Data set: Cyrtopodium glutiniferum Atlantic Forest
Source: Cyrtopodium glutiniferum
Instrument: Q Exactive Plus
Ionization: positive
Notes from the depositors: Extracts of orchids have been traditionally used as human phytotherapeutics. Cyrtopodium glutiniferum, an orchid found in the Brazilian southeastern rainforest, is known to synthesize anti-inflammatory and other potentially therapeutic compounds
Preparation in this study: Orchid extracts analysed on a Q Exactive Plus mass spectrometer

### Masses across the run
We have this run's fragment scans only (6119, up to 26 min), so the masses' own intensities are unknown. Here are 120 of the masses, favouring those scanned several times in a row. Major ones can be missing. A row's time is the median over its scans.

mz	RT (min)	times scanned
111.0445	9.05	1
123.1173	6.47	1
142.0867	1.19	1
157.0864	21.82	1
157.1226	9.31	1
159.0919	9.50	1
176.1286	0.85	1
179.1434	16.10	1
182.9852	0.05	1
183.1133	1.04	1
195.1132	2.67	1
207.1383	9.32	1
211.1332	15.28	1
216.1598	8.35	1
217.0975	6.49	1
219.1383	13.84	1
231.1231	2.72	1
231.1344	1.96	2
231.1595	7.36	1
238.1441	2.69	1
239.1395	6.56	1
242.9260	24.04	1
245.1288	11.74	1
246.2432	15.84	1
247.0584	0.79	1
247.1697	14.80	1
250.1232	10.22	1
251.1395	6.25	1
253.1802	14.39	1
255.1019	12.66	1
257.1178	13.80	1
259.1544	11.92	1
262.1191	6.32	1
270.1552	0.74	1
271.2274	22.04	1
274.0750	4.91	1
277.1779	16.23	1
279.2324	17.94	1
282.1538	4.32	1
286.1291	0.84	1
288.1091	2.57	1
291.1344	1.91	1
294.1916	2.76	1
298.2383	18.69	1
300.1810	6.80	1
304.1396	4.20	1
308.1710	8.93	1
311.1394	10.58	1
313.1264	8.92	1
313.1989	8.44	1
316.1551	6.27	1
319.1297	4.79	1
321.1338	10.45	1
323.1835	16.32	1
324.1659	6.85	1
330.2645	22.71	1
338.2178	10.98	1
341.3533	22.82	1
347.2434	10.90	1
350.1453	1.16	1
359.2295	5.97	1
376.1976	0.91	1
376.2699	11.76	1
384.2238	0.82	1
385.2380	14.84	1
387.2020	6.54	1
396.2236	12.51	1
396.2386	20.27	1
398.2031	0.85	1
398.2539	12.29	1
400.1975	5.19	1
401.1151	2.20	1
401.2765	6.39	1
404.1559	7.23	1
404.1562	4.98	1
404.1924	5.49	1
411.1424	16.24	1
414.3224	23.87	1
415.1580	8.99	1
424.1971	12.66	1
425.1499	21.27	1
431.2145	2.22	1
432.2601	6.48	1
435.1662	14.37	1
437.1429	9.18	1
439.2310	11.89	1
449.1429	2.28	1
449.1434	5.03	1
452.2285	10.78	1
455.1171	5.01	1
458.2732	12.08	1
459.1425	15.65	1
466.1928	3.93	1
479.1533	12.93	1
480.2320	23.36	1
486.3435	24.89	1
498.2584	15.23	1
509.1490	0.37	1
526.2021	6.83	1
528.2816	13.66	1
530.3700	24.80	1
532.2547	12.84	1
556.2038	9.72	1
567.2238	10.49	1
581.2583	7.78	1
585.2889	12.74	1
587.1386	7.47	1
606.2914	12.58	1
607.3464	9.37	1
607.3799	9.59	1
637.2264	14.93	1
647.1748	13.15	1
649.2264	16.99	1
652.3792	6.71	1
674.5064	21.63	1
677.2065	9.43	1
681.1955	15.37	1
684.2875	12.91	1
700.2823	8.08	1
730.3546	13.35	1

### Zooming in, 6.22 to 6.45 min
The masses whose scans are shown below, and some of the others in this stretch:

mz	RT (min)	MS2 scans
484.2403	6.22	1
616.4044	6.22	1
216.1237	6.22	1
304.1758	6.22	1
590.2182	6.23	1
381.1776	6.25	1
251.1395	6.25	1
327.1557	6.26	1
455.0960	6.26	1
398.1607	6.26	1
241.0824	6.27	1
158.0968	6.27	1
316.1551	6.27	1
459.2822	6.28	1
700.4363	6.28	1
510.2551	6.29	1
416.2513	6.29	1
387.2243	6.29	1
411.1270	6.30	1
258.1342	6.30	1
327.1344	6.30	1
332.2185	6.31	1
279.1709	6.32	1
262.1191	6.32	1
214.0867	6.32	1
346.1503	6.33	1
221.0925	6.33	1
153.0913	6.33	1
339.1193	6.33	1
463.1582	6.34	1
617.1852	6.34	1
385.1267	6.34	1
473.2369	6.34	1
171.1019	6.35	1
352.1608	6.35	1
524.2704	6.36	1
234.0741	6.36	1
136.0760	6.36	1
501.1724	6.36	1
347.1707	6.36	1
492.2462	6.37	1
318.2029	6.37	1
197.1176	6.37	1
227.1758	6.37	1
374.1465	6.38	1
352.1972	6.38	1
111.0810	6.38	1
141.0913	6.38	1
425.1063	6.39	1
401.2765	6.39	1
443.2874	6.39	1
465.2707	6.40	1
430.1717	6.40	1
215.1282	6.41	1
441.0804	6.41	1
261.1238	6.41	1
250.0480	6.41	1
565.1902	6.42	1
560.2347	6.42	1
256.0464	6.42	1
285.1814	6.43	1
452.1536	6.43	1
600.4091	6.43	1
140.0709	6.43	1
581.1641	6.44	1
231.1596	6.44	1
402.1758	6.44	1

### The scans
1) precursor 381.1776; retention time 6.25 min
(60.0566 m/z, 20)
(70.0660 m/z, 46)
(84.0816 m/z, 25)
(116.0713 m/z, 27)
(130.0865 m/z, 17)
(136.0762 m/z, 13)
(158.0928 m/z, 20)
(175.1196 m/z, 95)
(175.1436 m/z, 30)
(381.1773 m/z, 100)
Ion C17H25N4O6+, likely [M+H]+ of C17H24N4O6; structure open. Estimated probability 0.96. Likely class: Carboxylic acids and derivatives.
Peaks: 70.0660 C4H8N+; 84.0816 C5H10N+; 116.0713 C5H10NO2+; 130.0865 C6H12NO2+; 136.0762 C8H10NO+; 158.0928 C6H12N3O2+; 175.1196 C6H15N4O2+; 381.1773 C17H25N4O6+ (precursor)
Possible structures for C17H24N4O6 [M+H]+ (probability): N=C(N)NCCCC(NC(=O)CC(O)(Cc1ccccc1)C(=O)O)C(=O)O (in silico) 0.14; not listed 0.86

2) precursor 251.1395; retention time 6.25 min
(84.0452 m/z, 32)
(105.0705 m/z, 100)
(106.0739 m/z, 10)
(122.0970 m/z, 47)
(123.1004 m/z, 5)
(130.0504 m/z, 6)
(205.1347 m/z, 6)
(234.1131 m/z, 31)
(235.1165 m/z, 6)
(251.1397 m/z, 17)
Ion C13H19N2O3+, likely [M+H]+ of C13H18N2O3; structure open. Estimated probability 0.98. Likely class: Carboxylic acids and derivatives.
Peaks: 84.0452 C4H6NO+; 105.0705 C8H9+; 122.0970 C8H12N+; 130.0504 C5H8NO3+; 205.1347 C12H17N2O+; 234.1131 C13H16NO3+; 251.1397 C13H19N2O3+ (precursor)
Possible structures for C13H18N2O3 [M+H]+ (probability): 2-amino-5-oxo-5-(2-phenylethylamino)pentanoic acid, NC(CCC(=O)NCCc1ccccc1)C(=O)O (in silico) 0.23; not listed 0.77

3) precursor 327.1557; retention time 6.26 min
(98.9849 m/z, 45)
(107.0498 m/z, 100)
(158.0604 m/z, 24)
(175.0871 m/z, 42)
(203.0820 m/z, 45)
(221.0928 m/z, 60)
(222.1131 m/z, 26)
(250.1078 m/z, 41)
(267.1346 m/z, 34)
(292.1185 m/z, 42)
Tentative composition C15H23N2O6+. The call may need more than this one scan. Estimated probability 0.58.
Peaks: 107.0498 C7H7O+; 158.0604 C10H8NO+; 175.0871 C10H11N2O+; 221.0928 C11H13N2O3+; 222.1131 C12H16NO3+; 250.1078 C13H16NO4+; 267.1346 C13H19N2O4+

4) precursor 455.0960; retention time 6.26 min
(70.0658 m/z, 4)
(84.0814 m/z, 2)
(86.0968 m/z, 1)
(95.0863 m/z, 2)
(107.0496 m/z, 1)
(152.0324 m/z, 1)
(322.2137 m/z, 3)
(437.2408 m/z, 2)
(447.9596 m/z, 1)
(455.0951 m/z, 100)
Fragments with one fitting formula: 107.0496 C7H7O+, 95.0863 C7H11+, 86.0968 C5H12N+, 84.0814 C5H10N+, 70.0658 C4H8N+. Possible markers: 86.0968 (leucine or isoleucine immonium), 84.0814 (lysine or pipecolate immonium), 70.0658 (proline immonium).

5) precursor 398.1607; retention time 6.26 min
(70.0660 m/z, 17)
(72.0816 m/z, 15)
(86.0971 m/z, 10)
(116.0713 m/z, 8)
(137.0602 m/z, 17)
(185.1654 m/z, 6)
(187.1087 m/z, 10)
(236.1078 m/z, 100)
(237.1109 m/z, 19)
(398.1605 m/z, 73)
Tentative composition C22H24NO6+. Estimated probability 0.56.
Peaks: 70.0660 C4H8N+; 72.0816 C4H10N+; 86.0971 C5H12N+; 116.0713 C5H10NO2+; 137.0602 C8H9O2+; 236.1078 C16H14NO+; 398.1605 C22H24NO6+ (precursor)
Possible structures for C22H23NO6 [M+H]+ (probability): OCC1OC(Oc2ccccc2Cc2cnc3ccccc3c2)C(O)C(O)C1O 0.09; Cc1cc(-c2cccc3cnccc23)ccc1OC1OC(CO)C(O)C(O)C1O 0.05; not listed 0.86

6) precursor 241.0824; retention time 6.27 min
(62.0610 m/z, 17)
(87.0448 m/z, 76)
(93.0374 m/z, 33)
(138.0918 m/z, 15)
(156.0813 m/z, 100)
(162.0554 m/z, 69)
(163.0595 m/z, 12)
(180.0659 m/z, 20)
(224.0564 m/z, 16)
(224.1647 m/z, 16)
Tentative composition C10H13N2O5+. The call may need more than this one scan. Estimated probability 0.57.
Peaks: 62.0610 C2H8NO+; 87.0448 C4H7O2+; 138.0918 C8H12NO+; 162.0554 C9H8NO2+; 180.0659 C9H10NO3+; 224.0564 C10H10NO5+
Possible structures for C10H14N2O6 [M+H-H2O]+ (probability): PyroGlu-Glu, O=C(O)CCC(NC(=O)C1CCC(=O)N1)C(=O)O 0.11; not listed 0.89

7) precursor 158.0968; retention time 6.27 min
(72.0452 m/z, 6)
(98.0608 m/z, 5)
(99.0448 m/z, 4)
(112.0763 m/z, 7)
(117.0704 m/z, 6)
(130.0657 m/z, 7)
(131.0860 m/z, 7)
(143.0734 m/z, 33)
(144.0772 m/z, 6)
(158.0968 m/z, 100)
Ion formula C11H12N+; adduct and structure open. Estimated probability 0.94.
Peaks: 117.0704 C9H9+; 130.0657 C9H8N+; 131.0860 C10H11+; 143.0734 C10H9N+•; 158.0968 C11H12N+ (precursor)

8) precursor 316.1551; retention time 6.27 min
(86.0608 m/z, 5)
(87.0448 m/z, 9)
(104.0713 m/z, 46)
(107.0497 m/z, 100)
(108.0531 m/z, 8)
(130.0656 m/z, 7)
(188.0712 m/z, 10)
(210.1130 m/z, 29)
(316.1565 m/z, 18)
Ion formula C18H22NO4+; adduct and structure open. Estimated probability 1.00.
Peaks: 86.0608 C4H8NO+; 87.0448 C4H7O2+; 104.0713 C4H10NO2+; 107.0497 C7H7O+; 130.0656 C9H8N+; 188.0712 C11H10NO2+; 210.1130 C11H16NO3+; 316.1565 C18H22NO4+ (precursor)

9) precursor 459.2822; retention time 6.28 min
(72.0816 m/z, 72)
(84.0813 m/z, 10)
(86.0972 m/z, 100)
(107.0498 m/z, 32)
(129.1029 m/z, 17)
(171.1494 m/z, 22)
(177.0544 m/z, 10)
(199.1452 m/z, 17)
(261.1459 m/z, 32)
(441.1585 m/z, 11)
[M+H]+ of C21H38N4O7; a weak lead is CCC(C)C(NC(=O)C(NC(=O)C(N)C(C)C)C(C)C)C(=O)NC(CCC(=O)O)C(=O)O or something close to it. Estimated probability 0.52.
Peaks: 72.0816 C4H10N+; 84.0813 C5H10N+; 86.0972 C5H12N+; 107.0498 C7H7O+; 129.1029 C6H13N2O+; 171.1494 C9H19N2O+; 177.0544 C8H7N3O2+•; 199.1452 C10H19N2O2+; 261.1459 C11H21N2O5+
Possible structures for C21H38N4O7 [M+H]+ (probability): CCC(C)C(NC(=O)C(NC(=O)C(N)C(C)C)C(C)C)C(=O)NC(CCC(=O)O)C(=O)O 0.12; not listed 0.88

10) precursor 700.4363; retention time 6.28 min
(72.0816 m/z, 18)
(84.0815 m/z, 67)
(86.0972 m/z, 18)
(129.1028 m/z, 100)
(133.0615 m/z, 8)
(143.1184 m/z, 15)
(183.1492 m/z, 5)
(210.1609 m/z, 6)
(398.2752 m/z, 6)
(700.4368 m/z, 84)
Ion C31H58N9O9+, likely [M+H]+ of C31H57N9O9; structure open. Estimated probability 0.99. Likely class: Carboxylic acids and derivatives.
Peaks: 72.0816 C4H10N+; 84.0815 C5H10N+; 86.0972 C5H12N+; 129.1028 C6H13N2O+; 133.0615 C4H9N2O3+; 143.1184 C7H15N2O+; 210.1609 C11H20N3O+; 398.2752 C14H36N7O6+; 700.4368 C31H58N9O9+ (precursor)

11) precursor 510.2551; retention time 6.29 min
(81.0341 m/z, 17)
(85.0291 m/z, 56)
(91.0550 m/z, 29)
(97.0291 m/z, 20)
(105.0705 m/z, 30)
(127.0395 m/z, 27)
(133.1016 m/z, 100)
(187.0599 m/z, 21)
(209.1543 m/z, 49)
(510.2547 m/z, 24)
Ion C22H40NO12+, likely [M+NH4]+ of C22H36O12; structure open. Estimated probability 0.98.
Peaks: 81.0341 C5H5O+; 85.0291 C4H5O2+; 91.0550 C7H7+; 97.0291 C5H5O2+; 105.0705 C8H9+; 127.0395 C6H7O3+; 133.1016 C10H13+; 209.1543 C13H21O2+; 510.2547 C22H40NO12+ (precursor)

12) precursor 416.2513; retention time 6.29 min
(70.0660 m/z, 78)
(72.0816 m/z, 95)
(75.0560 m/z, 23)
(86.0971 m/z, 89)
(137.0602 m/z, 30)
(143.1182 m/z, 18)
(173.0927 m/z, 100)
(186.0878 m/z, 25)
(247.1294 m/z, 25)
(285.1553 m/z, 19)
Tentative composition C18H34N5O6+. The call may need more than this one scan. Estimated probability 0.66.
Peaks: 70.0660 C4H8N+; 72.0816 C4H10N+; 75.0560 C2H7N2O+; 86.0971 C5H12N+; 137.0602 C8H9O2+; 143.1182 C7H15N2O+; 173.0927 C7H13N2O3+; 186.0878 C7H12N3O3+; 247.1294 C10H19N2O5+

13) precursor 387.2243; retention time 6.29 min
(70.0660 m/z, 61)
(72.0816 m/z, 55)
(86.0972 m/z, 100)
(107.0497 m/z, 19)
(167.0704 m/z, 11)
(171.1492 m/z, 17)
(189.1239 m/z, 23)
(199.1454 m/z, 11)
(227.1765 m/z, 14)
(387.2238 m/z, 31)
Fragments with one fitting formula: 107.0497 C7H7O+, 86.0972 C5H12N+, 72.0816 C4H10N+, 70.0660 C4H8N+. Possible markers: 86.0972 (leucine or isoleucine immonium), 70.0660 (proline immonium). Formula candidates: C17H31N4O6+ 0.26.

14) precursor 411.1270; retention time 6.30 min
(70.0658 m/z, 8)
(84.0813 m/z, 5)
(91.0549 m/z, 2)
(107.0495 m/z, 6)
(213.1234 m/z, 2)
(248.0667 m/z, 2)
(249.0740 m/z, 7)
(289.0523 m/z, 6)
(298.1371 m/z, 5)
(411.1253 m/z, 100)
Losses from the precursor: C6H10O5 to 249.0740. Fragments with one fitting formula: 107.0495 C7H7O+, 91.0549 C7H7+, 84.0813 C5H10N+, 70.0658 C4H8N+. Possible markers: 91.0549 (benzyl or tropylium), 84.0813 (lysine or pipecolate immonium), 70.0658 (proline immonium).

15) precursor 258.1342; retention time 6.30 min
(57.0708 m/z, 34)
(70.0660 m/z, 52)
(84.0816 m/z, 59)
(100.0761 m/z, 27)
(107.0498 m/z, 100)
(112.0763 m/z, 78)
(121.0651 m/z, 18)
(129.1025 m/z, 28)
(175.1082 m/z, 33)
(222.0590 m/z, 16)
C12H20NO5+ fits the precursor's mass; [M+H]+ of C12H19NO5. Structure not assigned.
Peaks: 57.0708 C4H9+; 70.0660 C4H8N+; 84.0816 C5H10N+; 100.0761 C5H10NO+; 107.0498 C7H7O+; 112.0763 C6H10NO+; 121.0651 C8H9O+

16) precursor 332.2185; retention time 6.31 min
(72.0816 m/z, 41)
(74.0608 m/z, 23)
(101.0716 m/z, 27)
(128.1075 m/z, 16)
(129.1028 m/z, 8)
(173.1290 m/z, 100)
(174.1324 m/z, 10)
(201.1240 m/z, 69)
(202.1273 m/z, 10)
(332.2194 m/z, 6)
Ion C15H30N3O5+, likely [M+H]+ of C15H29N3O5; structure open. Estimated probability 0.97.
Peaks: 72.0816 C4H10N+; 74.0608 C3H8NO+; 101.0716 C4H9N2O+; 128.1075 C7H14NO+; 129.1028 C6H13N2O+; 173.1290 C8H17N2O2+; 201.1240 C9H17N2O3+; 332.2194 C15H30N3O5+ (precursor)
Possible structures for C15H29N3O5 [M+H]+ (probability): Thr-Val-Leu, CC(C)CC(NC(=O)C(NC(=O)C(N)C(C)O)C(C)C)C(=O)O 0.21; Thr-Val-Ile, CCC(C)C(NC(=O)C(NC(=O)C(N)C(C)O)C(C)C)C(=O)O 0.09; not listed 0.70

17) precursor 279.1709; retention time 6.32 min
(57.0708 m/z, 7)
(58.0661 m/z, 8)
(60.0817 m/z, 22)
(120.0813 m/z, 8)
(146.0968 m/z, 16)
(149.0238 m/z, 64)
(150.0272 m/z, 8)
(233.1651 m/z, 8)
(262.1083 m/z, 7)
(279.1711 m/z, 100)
Ion C15H23N2O3+, likely [M]+ of C15H23N2O3; structure open. Estimated probability 0.79. Likely class: Carboxylic acids and derivatives.
Peaks: 57.0708 C4H9+; 58.0661 C3H8N+; 60.0817 C3H10N+; 120.0813 C8H10N+; 146.0968 C10H12N+; 149.0238 C8H5O3+; 233.1651 C14H21N2O+; 279.1711 C15H23N2O3+ (precursor)
Possible structures for C15H23N2O3 [M]+ (probability): CC(C(=O)NC(Cc1ccccc1)C(=O)O)[N+](C)(C)C (in silico) 0.16; not listed 0.84

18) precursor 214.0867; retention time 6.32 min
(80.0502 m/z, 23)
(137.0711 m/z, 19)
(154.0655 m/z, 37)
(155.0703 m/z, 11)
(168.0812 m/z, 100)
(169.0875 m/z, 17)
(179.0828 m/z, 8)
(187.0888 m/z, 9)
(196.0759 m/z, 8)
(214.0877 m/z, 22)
Ion C13H12NO2+, likely [M+H]+ of C13H11NO2; structure open. Estimated probability 0.77.
Peaks: 80.0502 C5H6N+; 154.0655 C11H8N+; 168.0812 C12H10N+; 196.0759 C13H10NO+; 214.0877 C13H12NO2+ (precursor)

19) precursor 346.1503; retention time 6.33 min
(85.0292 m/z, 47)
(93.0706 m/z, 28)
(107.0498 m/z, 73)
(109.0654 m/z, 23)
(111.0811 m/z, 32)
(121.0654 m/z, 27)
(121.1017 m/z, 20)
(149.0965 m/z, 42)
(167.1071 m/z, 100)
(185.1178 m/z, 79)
Ion formula C15H24NO8+; adduct and structure open. Estimated probability 0.97.
Peaks: 85.0292 C4H5O2+; 93.0706 C7H9+; 107.0498 C7H7O+; 109.0654 C7H9O+; 111.0811 C7H11O+; 121.0654 C8H9O+; 121.1017 C9H13+; 149.0965 C10H13O+; 167.1071 C10H15O2+; 185.1178 C10H17O3+

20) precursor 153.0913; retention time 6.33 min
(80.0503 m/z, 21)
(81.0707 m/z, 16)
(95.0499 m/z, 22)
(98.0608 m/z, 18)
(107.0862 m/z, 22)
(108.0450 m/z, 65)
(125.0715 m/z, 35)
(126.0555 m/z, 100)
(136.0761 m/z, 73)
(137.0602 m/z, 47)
Ion C9H13O2+, likely [M+H]+ of C9H12O2; structure open. Much of the strong signal is not assigned to this ion.

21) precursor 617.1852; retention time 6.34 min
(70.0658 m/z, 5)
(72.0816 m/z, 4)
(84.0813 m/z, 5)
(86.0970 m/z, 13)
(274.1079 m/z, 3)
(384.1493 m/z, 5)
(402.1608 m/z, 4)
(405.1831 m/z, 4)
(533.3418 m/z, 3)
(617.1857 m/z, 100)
Fragments with one fitting formula: 86.0970 C5H12N+, 84.0813 C5H10N+, 72.0816 C4H10N+, 70.0658 C4H8N+. Possible markers: 86.0970 (leucine or isoleucine immonium), 84.0813 (lysine or pipecolate immonium), 70.0658 (proline immonium).

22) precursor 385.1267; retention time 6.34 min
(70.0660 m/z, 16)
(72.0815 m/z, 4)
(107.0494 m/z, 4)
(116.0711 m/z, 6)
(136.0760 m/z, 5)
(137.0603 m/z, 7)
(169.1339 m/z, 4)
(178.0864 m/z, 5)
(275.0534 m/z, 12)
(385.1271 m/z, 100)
Fragments with one fitting formula: 136.0760 C8H10NO+, 116.0711 C5H10NO2+, 107.0494 C7H7O+, 72.0815 C4H10N+, 70.0660 C4H8N+. Possible markers: 136.0760 (tyrosine immonium), 70.0660 (proline immonium).

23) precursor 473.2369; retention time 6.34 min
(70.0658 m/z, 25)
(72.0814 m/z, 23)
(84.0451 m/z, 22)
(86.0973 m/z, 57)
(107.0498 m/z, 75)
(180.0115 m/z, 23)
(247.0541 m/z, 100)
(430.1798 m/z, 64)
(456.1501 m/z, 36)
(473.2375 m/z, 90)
Tentative composition C19H33N6O8+. The call may need more than this one scan. Estimated probability 0.62.
Peaks: 70.0658 C4H8N+; 72.0814 C4H10N+; 84.0451 C4H6NO+; 86.0973 C5H12N+; 107.0498 C7H7O+; 473.2375 C19H33N6O8+ (precursor)

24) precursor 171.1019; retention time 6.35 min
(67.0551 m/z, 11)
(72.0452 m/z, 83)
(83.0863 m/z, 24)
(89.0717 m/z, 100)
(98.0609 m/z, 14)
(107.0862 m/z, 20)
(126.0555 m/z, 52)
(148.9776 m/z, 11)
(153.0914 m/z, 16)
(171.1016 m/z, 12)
Ion C9H15O3+, likely [M+H]+ of C9H14O3; structure open. Much of the strong signal is not assigned to this ion.

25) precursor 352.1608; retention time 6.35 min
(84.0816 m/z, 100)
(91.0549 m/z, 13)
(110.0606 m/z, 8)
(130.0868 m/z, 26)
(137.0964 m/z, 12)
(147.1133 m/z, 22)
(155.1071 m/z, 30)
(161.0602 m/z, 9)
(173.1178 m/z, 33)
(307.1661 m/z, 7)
Tentative composition C14H26NO9+. Estimated probability 0.61.
Peaks: 84.0816 C5H10N+; 91.0549 C7H7+; 110.0606 C6H8NO+; 130.0868 C6H12NO2+; 137.0964 C9H13O+; 155.1071 C9H15O2+; 161.0602 C10H9O2+; 173.1178 C9H17O3+

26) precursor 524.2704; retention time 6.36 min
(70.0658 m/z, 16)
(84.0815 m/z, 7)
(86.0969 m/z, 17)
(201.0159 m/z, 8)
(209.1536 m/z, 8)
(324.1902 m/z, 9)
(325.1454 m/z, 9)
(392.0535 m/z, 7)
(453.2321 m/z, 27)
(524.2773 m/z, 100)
Fragments with one fitting formula: 86.0969 C5H12N+, 84.0815 C5H10N+, 70.0658 C4H8N+. Possible markers: 86.0969 (leucine or isoleucine immonium), 84.0815 (lysine or pipecolate immonium), 70.0658 (proline immonium).

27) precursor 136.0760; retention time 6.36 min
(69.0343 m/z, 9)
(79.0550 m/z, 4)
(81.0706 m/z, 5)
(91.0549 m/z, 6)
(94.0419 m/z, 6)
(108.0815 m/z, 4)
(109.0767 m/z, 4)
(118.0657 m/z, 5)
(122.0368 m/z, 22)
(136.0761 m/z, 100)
Ion formula C8H10NO+; adduct and structure open. Estimated probability 1.00.
Peaks: 69.0343 C4H5O+; 79.0550 C6H7+; 81.0706 C6H9+; 91.0549 C7H7+; 94.0419 C6H6O+•; 108.0815 C7H10N+; 118.0657 C8H8N+; 136.0761 C8H10NO+ (precursor)

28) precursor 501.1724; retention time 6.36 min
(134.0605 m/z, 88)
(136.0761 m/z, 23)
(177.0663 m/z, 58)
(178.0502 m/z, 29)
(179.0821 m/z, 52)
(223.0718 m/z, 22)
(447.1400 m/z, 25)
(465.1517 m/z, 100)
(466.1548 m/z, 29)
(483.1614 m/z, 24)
Losses from the precursor: 2 H2O to 465.1517, C12H20O10 to 177.0663. Fragments with one fitting formula: 136.0761 C8H10NO+, 134.0605 C8H8NO+. Possible markers: 136.0761 (tyrosine immonium).

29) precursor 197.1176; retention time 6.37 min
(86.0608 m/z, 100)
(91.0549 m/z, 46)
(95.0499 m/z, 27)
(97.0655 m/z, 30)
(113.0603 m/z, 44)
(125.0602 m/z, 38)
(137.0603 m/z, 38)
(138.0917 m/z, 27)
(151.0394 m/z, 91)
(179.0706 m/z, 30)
Ion C11H17O3+, likely [M+H]+ of C11H16O3; structure open. Estimated probability 0.84.
Peaks: 91.0549 C7H7+; 95.0499 C6H7O+; 97.0655 C6H9O+; 113.0603 C6H9O2+; 125.0602 C7H9O2+; 137.0603 C8H9O2+

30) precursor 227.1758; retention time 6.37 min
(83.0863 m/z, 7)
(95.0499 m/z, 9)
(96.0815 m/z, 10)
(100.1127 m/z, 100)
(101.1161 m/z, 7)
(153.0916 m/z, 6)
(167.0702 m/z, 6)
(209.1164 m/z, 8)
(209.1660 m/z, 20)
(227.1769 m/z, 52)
Ion formula C12H23N2O2+; adduct and structure open. Estimated probability 0.97.
Peaks: 83.0863 C6H11+; 95.0499 C6H7O+; 96.0815 C6H10N+; 100.1127 C6H14N+; 153.0916 C9H13O2+; 209.1660 C12H21N2O+; 227.1769 C12H23N2O2+ (precursor)

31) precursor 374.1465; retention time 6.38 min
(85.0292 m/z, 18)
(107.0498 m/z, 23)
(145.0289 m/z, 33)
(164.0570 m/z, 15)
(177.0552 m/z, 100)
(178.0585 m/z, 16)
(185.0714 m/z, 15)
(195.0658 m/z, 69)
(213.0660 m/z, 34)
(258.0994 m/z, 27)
Tentative composition C16H24NO9+. Estimated probability 0.78.
Peaks: 85.0292 C4H5O2+; 107.0498 C7H7O+; 145.0289 C9H5O2+; 164.0570 C5H10NO5+; 177.0552 C10H9O3+; 195.0658 C10H11O4+; 258.0994 C11H16NO6+

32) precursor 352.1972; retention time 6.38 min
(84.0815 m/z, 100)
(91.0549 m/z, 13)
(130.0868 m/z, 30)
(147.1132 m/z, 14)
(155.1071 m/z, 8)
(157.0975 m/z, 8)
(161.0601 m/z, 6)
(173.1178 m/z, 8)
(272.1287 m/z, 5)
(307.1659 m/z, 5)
Formula candidates: C15H30NO8+ 0.59. If C15H30NO8+: fragment formulas: 173.1178 C9H17O3+, 161.0601 C10H9O2+, 155.1071 C9H15O2+, 91.0549 C7H7+.

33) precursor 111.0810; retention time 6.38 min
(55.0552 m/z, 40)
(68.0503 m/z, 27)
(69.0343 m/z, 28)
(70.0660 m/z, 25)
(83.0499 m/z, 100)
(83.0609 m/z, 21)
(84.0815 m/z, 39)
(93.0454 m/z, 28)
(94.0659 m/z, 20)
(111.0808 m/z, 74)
Losses from the precursor: C2H4 to 83.0499, C3H6 to 69.0343. Fragments with one fitting formula: 83.0609 C4H7N2+, 83.0499 C5H7O+, 70.0660 C4H8N+, 69.0343 C4H5O+, 68.0503 C4H6N+. Possible markers: 70.0660 (proline immonium).

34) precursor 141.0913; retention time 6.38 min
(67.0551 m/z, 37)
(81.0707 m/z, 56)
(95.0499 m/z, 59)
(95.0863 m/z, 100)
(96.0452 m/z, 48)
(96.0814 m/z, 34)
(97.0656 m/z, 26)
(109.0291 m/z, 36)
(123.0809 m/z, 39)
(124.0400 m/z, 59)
Ion C8H13O2+, likely [M+H]+ of C8H12O2; structure open. Estimated probability 0.82.
Peaks: 67.0551 C5H7+; 81.0707 C6H9+; 95.0499 C6H7O+; 95.0863 C7H11+; 97.0656 C6H9O+; 123.0809 C8H11O+

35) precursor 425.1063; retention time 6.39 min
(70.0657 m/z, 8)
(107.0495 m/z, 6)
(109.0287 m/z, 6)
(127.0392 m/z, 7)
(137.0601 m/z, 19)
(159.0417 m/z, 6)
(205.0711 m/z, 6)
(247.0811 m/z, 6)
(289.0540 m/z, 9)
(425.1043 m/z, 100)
Fragments with one fitting formula: 127.0392 C6H7O3+, 109.0287 C6H5O2+, 107.0495 C7H7O+, 70.0657 C4H8N+. Possible markers: 70.0657 (proline immonium).

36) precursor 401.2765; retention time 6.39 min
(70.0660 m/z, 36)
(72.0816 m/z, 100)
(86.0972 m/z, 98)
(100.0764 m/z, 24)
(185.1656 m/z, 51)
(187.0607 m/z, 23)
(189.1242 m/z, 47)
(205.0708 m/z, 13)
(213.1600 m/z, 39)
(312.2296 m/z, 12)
Fragments with one fitting formula: 100.0764 C5H10NO+, 86.0972 C5H12N+, 72.0816 C4H10N+, 70.0660 C4H8N+. Possible markers: 86.0972 (leucine or isoleucine immonium), 70.0660 (proline immonium). Formula candidates: C19H37N4O5+ 0.37.

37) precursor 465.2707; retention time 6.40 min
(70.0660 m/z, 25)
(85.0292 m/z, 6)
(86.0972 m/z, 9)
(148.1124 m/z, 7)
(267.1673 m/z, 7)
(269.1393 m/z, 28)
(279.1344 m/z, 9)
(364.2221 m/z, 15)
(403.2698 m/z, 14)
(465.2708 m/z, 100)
Fragments with one fitting formula: 148.1124 C10H14N+, 86.0972 C5H12N+, 85.0292 C4H5O2+, 70.0660 C4H8N+. Possible markers: 86.0972 (leucine or isoleucine immonium), 70.0660 (proline immonium).

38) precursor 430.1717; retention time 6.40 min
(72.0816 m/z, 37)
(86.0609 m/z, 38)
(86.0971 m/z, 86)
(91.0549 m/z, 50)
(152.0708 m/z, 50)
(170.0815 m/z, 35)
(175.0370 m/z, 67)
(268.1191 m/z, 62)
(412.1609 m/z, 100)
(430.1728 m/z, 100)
Ion C19H28NO10+, likely [M+H]+ of C19H27NO10; structure open. Estimated probability 0.77.
Peaks: 72.0816 C4H10N+; 86.0609 C4H8NO+; 86.0971 C5H12N+; 91.0549 C7H7+; 152.0708 C8H10NO2+; 170.0815 C8H12NO3+; 268.1191 C13H18NO5+; 430.1728 C19H28NO10+ (precursor)

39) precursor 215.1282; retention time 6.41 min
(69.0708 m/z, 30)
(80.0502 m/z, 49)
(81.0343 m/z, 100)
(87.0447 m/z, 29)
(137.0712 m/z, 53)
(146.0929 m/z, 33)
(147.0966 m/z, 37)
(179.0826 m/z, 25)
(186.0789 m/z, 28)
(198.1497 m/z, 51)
Losses from the precursor: C6H10O4 to 69.0708. Fragments with one fitting formula: 146.0929 C5H12N3O2+, 87.0447 C4H7O2+, 81.0343 C5H5O+, 80.0502 C5H6N+.

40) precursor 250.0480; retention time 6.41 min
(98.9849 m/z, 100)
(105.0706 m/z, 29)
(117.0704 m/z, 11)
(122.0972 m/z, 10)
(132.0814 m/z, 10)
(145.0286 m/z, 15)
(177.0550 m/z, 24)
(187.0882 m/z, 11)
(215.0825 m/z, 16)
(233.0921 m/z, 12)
Formula candidates: C8H13NO6P+ 0.44.

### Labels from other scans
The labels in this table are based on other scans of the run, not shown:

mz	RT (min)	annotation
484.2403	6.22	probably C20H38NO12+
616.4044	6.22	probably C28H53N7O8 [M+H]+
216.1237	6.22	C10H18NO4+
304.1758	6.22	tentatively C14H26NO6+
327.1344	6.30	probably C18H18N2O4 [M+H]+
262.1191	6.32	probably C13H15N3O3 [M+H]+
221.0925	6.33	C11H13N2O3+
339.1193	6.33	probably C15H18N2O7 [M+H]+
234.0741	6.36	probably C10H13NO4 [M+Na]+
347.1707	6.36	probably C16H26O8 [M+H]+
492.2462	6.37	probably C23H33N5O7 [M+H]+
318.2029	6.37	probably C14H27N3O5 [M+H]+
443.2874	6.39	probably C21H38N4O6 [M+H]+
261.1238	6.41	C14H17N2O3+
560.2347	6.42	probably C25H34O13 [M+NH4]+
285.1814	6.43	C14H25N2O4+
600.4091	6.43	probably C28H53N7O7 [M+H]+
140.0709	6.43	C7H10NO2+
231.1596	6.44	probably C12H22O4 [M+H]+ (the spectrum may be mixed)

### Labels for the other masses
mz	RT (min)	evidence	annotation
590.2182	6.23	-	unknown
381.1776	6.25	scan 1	probably C17H24N4O6 [M+H]+
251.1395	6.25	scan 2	probably C13H18N2O3 [M+H]+
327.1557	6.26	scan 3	tentatively C15H23N2O6+
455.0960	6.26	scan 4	unknown
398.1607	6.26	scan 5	tentatively C22H24NO6+
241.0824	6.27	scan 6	tentatively C10H13N2O5+
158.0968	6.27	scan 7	C11H12N+
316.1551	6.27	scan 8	C18H22NO4+
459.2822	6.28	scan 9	tentatively CCC(C)C(NC(=O)C(NC(=O)C(N)C(C)C)C(C)C)C(=O)NC(CCC(=O)O)C(=O)O or an isomer, C21H38N4O7 [M+H]+
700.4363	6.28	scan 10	probably C31H57N9O9 [M+H]+
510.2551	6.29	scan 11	probably C22H36O12 [M+NH4]+
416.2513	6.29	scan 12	tentatively C18H34N5O6+
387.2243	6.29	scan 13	unknown
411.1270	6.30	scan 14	unknown
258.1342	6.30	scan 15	probably C12H19NO5 [M+H]+
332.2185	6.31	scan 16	probably C15H29N3O5 [M+H]+
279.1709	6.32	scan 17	probably C15H23N2O3 [M]+
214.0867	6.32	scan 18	probably C13H11NO2 [M+H]+
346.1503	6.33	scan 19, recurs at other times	C15H24NO8+ (perhaps background, or a peak's tail)
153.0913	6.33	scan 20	probably C9H12O2 [M+H]+ (the spectrum may be mixed)
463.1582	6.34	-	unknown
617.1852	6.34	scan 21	unknown
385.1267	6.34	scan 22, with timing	probably [M+K]+ of the molecule that gives 347.1707 (C16H26O8)
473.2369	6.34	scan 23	tentatively C19H33N6O8+
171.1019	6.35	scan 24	probably C9H14O3 [M+H]+ (the spectrum may be mixed)
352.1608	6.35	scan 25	tentatively C14H26NO9+
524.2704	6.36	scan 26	unknown
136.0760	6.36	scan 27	C8H10NO+
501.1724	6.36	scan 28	unknown
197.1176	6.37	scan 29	probably C11H16O3 [M+H]+
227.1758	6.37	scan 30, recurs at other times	C12H23N2O2+ (perhaps background, or a peak's tail)
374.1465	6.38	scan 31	tentatively C16H24NO9+
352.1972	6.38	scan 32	unknown
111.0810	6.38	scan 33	unknown
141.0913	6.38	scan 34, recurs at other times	probably C8H12O2 [M+H]+ (perhaps background, or a peak's tail)
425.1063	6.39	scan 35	unknown
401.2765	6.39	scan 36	unknown
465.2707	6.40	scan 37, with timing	probably [M+Na]+ of the molecule that gives 443.2874 (C21H38N4O6)
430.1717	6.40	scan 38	probably C19H27NO10 [M+H]+
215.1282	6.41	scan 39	unknown
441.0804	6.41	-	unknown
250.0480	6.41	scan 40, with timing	probably [M+K]+ of the molecule that gives 234.0741 (C10H13NO4)
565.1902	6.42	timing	probably [M+Na]+ of the molecule that gives 560.2347 (C25H34O13)
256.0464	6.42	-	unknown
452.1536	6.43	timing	probably [M+Na]+ of the molecule that gives 430.1717 (C19H27NO10)
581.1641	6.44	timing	probably [M+K]+ of the molecule that gives 560.2347 (C25H34O13)
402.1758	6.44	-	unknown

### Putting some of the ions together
- At 6.36 min, 2 masses probably come from one molecule, C10H13NO4: 234.0741 [M+Na]+ and 250.0480 [M+K]+.
- At 6.36 min, 2 masses probably come from one molecule, C16H26O8: 347.1707 [M+H]+ and 385.1267 [M+K]+.
- At 6.39 min, 2 masses probably come from one molecule, C21H38N4O6: 443.2874 [M+H]+ and 465.2707 [M+Na]+.
- At 6.40 min, 2 masses probably come from one molecule, C19H27NO10: 430.1717 [M+H]+ and 452.1536 [M+Na]+.
- At 6.42 min, 3 masses probably come from one molecule, C25H34O13: 560.2347 [M+NH4]+, 565.1902 [M+Na]+ and 581.1641 [M+K]+.